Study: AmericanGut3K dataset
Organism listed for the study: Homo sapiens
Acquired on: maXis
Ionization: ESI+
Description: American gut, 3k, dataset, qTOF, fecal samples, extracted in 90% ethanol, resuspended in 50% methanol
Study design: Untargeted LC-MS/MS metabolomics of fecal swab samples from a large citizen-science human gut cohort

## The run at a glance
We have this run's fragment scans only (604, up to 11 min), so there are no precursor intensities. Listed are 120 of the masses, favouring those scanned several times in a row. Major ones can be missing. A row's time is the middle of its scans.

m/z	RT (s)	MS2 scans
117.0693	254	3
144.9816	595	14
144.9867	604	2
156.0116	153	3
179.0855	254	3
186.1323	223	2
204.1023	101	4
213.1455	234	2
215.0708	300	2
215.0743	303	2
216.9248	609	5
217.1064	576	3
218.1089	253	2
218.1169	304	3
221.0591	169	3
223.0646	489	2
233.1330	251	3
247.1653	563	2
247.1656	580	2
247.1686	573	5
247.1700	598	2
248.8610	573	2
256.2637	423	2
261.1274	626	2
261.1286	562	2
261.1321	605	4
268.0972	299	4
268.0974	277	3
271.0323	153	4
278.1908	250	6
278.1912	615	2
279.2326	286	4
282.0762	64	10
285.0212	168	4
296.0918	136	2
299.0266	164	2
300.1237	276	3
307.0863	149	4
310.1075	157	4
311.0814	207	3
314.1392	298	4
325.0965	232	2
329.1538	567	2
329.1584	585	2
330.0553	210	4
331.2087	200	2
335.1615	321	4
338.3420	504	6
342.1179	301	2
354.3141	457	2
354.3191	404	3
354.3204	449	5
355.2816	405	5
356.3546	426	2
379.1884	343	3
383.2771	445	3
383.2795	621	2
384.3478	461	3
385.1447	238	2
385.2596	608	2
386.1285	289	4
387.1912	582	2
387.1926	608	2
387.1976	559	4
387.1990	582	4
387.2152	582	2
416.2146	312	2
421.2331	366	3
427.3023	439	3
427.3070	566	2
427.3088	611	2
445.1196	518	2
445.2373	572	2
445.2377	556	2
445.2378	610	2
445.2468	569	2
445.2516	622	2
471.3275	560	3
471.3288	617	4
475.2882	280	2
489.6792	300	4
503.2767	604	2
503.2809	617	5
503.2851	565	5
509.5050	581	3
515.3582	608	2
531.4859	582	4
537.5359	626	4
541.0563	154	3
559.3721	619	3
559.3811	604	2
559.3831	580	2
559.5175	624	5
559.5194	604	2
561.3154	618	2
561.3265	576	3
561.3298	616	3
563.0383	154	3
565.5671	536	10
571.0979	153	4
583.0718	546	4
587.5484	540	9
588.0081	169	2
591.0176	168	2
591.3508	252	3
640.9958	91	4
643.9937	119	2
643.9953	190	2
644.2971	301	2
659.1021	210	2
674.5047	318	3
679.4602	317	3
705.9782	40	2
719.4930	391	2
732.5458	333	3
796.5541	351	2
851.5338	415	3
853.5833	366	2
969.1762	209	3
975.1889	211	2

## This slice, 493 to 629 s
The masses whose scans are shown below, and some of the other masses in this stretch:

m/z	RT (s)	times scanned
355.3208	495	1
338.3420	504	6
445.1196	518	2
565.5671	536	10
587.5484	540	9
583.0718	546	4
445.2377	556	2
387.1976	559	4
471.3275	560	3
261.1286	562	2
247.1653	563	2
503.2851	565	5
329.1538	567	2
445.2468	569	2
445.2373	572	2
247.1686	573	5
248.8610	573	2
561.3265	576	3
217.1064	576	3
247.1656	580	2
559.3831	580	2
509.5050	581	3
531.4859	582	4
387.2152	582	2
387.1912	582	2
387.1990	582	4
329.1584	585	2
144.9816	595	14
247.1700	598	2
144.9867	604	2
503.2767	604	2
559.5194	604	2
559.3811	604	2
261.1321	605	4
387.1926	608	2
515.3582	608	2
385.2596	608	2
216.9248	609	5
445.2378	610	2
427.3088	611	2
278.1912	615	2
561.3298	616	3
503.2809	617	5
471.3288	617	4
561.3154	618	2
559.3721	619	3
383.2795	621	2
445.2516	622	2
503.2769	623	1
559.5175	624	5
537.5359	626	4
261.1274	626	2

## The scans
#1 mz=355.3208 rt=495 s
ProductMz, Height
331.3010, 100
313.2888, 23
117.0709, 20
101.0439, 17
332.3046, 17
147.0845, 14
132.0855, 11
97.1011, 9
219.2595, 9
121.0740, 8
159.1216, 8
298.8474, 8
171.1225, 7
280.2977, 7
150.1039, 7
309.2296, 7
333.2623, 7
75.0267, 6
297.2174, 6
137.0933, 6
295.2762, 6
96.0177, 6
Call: Ion formula C22H43O3+; adduct and structure open. A better scan would help confirm this. Much of the strong signal is not assigned to this ion.

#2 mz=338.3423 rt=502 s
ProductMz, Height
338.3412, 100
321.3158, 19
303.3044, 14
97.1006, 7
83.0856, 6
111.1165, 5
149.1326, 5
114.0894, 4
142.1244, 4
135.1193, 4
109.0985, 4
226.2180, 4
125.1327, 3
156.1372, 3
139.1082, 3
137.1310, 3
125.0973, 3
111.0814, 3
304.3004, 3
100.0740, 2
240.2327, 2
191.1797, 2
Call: C22H44NO+; most likely C22H43NO as [M+H]+. No structure assigned. Class: Fatty Acyls.
Peak formulas, by exact mass: 338.3412 C22H44NO+ (precursor); 321.3158 C22H41O+ loss of NH3; 304.3004 C21H38N+; 303.3044 C22H39+ loss of H2O + NH3; 240.2327 C15H30NO+ loss of C7H14; 156.1372 C9H18NO+; 149.1326 C11H17+; 125.1327 C9H17+; 111.1165 C8H15+; 97.1006 C7H13+; 83.0856 C6H11+

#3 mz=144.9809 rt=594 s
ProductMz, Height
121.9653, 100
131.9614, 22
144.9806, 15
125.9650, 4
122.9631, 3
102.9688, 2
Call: Tentative composition C2H7ClO3P+. A better scan would help confirm this. Much of the strong signal is not assigned to this ion.

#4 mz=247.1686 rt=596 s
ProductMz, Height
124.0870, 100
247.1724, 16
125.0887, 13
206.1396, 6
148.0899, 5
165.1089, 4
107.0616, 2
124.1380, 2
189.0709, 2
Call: Tentative composition C16H23O2+. A better scan would help confirm this.

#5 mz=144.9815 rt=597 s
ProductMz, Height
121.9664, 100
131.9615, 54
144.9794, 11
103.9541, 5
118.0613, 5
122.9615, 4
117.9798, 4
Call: Reads as inorganic or metal-containing ion.

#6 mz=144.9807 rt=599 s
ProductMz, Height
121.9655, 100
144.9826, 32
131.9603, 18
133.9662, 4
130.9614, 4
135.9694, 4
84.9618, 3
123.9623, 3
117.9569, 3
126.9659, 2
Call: Reads as inorganic or metal-containing ion.

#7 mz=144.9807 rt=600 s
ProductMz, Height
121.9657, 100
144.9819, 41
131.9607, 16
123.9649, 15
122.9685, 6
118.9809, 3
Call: Reads as inorganic or metal-containing ion.

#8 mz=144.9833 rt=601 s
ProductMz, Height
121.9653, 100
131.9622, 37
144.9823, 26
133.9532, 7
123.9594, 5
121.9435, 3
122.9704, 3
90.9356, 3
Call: Reads as inorganic or metal-containing ion.

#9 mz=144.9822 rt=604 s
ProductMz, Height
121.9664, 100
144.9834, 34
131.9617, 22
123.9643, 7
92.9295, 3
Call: Reads as inorganic or metal-containing ion.

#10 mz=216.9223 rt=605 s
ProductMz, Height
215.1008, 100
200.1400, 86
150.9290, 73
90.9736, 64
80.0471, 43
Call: Tentative composition C5H4Cl3O3+. A better scan would help confirm this.

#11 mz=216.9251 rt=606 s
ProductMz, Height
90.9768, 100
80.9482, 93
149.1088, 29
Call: Reads as inorganic or metal-containing ion. A better scan would help confirm this.

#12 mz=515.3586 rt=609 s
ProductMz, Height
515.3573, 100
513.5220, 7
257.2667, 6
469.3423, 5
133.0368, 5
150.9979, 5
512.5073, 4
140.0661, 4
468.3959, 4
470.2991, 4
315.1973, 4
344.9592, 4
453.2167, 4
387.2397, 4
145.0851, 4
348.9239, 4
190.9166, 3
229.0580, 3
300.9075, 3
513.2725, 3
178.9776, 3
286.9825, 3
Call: Tentative composition C28H51O8+. A better scan would help confirm this.

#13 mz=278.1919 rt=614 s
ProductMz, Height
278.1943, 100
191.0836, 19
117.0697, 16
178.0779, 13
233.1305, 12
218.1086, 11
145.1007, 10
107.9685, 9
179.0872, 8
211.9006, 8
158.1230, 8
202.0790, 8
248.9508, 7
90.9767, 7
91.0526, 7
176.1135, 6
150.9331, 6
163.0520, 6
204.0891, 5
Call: Fragments with one fitting formula: 145.1007 C11H13+, 117.0697 C9H9+. No confident formula. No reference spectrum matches.

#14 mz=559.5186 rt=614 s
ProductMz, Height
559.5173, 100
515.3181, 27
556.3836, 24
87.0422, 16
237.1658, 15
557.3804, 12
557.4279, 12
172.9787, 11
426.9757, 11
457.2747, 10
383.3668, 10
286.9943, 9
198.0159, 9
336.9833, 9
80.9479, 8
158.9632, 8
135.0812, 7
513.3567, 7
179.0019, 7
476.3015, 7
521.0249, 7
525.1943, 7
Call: Tentative composition C34H68N2NaO2+. This ion alone may not settle the call.

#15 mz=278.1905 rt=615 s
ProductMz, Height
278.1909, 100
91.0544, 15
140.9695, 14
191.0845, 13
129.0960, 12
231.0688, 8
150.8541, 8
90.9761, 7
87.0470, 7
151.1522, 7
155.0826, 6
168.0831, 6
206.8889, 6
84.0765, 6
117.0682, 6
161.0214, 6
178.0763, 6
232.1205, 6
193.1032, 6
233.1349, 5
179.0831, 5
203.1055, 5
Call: Ion formula C20H24N+; adduct and structure open.

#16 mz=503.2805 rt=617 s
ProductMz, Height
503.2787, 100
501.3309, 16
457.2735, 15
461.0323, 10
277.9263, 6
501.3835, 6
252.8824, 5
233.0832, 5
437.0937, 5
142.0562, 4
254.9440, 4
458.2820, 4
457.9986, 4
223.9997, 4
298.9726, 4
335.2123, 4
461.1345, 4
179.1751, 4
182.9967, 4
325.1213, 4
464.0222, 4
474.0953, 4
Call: Mass differences fit CH2O2 to 457.2735, C12H20O10 to 179.1751. No confident formula. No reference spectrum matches.

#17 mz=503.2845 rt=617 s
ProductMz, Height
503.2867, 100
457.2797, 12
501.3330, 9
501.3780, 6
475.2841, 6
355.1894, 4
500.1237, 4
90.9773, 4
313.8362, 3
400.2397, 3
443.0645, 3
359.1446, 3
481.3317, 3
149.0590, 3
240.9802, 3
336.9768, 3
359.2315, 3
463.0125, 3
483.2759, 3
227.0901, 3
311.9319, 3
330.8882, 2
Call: Mass differences fit HF to 483.2759, CH2O2 to 457.2797. No confident formula. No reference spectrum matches.

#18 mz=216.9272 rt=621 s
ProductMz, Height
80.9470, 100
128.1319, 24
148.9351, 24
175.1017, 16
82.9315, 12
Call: Reads as inorganic or metal-containing ion. A better scan would help confirm this.

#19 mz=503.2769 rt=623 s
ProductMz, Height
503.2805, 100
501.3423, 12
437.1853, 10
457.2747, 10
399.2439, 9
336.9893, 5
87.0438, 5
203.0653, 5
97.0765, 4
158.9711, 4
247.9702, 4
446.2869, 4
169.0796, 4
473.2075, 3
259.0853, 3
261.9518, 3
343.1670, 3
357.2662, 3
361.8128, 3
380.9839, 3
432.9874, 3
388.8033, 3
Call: Fragments with one fitting formula: 97.0765 C5H9N2+, 87.0438 C4H7O2+. No confident formula. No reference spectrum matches.

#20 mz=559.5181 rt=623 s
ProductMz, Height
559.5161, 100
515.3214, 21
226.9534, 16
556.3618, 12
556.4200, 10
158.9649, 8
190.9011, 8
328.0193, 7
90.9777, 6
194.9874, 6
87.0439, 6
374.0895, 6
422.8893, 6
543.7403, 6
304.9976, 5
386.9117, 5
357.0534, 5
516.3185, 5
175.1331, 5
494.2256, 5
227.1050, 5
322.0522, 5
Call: Tentative composition C34H68N2NaO2+. This ion alone may not settle the call.

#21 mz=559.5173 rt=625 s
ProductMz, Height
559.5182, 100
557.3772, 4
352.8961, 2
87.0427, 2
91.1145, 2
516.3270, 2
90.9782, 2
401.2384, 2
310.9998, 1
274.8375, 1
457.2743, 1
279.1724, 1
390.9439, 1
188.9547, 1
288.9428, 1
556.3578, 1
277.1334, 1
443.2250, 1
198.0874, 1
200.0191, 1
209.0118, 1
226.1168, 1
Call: Tentative composition C34H68N2NaO2+. This ion alone may not settle the call.

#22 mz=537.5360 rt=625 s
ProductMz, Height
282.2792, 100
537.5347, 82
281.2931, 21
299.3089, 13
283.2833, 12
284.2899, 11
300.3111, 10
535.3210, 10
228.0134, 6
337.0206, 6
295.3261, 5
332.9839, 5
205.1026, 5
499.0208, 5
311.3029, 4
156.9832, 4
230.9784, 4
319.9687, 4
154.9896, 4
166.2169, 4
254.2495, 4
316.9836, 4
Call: C34H69N2O2+; most likely C34H68N2O2 as [M+H]+. No structure assigned. A better scan would help confirm this.
Peak formulas, by exact mass: 537.5347 C34H69N2O2+ (precursor); 282.2792 C18H36NO+; 281.2931 C18H37N2+
Ranked candidates for C34H68N2O2 [M+H]+: N-[2-(hexadecanoylamino)ethyl]hexadecanamide, CCCCCCCCCCCCCCCC(=O)NCCNC(=O)CCCCCCCCCCCCCCC (0.24); 2-hexyl-N-[2-(2-hexyldecanoylamino)ethyl]decanamide, CCCCCCCCC(CCCCCC)C(=O)NCCNC(=O)C(CCCCCC)CCCCCCCC (0.06); not listed (0.70)

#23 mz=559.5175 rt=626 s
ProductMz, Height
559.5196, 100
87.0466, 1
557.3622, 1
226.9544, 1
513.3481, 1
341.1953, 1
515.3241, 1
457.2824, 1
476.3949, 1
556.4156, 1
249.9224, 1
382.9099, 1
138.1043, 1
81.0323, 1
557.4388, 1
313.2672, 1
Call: Comes out with scan 22, and together they fit one molecule, C34H68N2O2, as [M+H]+ there and [M+Na]+ here. That would make the ion C34H68N2NaO2+.

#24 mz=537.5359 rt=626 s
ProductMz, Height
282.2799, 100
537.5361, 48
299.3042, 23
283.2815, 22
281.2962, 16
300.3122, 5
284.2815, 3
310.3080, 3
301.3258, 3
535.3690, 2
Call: [M+H]+ of C34H68N2O2; a weak lead is N-[2-(hexadecanoylamino)ethyl]hexadecanamide, CCCCCCCCCCCCCCCC(=O)NCCNC(=O)CCCCCCCCCCCCCCC or something close to it. Class: Fatty Acyls.
Peak formulas, by exact mass: 537.5361 C34H69N2O2+ (precursor); 299.3042 C18H39N2O+; 282.2799 C18H36NO+; 281.2962 C18H37N2+

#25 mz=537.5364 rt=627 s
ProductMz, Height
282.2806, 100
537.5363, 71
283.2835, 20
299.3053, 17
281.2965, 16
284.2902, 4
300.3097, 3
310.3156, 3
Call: Ion formula C34H69N2O2+; adduct and structure open. A better scan would help confirm this.

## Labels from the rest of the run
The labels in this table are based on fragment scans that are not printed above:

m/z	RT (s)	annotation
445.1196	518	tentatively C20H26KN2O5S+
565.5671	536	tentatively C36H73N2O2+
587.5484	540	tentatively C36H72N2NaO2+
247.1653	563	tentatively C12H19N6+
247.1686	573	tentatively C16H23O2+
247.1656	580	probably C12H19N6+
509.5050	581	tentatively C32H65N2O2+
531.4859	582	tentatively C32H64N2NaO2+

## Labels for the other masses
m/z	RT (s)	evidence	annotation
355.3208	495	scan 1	probably C22H43O3+ (the spectrum may be mixed)
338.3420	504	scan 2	probably C22H43NO [M+H]+
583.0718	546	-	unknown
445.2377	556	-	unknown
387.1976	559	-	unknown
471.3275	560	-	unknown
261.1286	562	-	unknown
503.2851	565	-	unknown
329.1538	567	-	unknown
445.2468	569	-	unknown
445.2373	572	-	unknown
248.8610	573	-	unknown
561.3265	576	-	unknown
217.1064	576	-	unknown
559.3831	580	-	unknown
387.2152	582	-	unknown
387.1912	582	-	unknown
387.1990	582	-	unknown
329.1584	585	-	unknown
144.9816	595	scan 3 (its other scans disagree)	tentatively C2H7ClO3P+ (the spectrum may be mixed)
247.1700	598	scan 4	tentatively C16H23O2+
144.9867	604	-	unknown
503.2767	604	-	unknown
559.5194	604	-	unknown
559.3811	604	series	probably an ethoxylated polymer, in a series 44.026 Da apart in neutral mass
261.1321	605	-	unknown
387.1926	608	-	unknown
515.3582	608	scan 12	tentatively C28H51O8+, in a PEG-type series, so probably a contaminant
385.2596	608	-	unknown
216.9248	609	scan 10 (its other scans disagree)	tentatively C5H4Cl3O3+
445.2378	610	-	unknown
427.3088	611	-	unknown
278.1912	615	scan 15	probably C20H24N+
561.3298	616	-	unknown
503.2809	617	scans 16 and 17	unknown
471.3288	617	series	probably an ethoxylated polymer, in a series 44.026 Da apart in neutral mass
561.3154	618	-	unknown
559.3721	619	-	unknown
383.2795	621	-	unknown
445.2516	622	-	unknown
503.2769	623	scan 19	unknown
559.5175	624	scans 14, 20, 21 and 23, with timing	probably [M+Na]+ of the molecule that gives 537.5359 (tentatively N-[2-(hexadecanoylamino)ethyl]hexadecanamide or an isomer), usually a lab contaminant
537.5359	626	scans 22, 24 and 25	tentatively N-[2-(hexadecanoylamino)ethyl]hexadecanamide or an isomer, C34H68N2O2 [M+H]+, usually a lab contaminant
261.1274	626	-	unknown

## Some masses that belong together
- At 626 s, 2 masses probably come from one molecule, tentatively N-[2-(hexadecanoylamino)ethyl]hexadecanamide or an isomer (C34H68N2O2), usually a lab contaminant: 537.5359 [M+H]+ and 559.5175 [M+Na]+.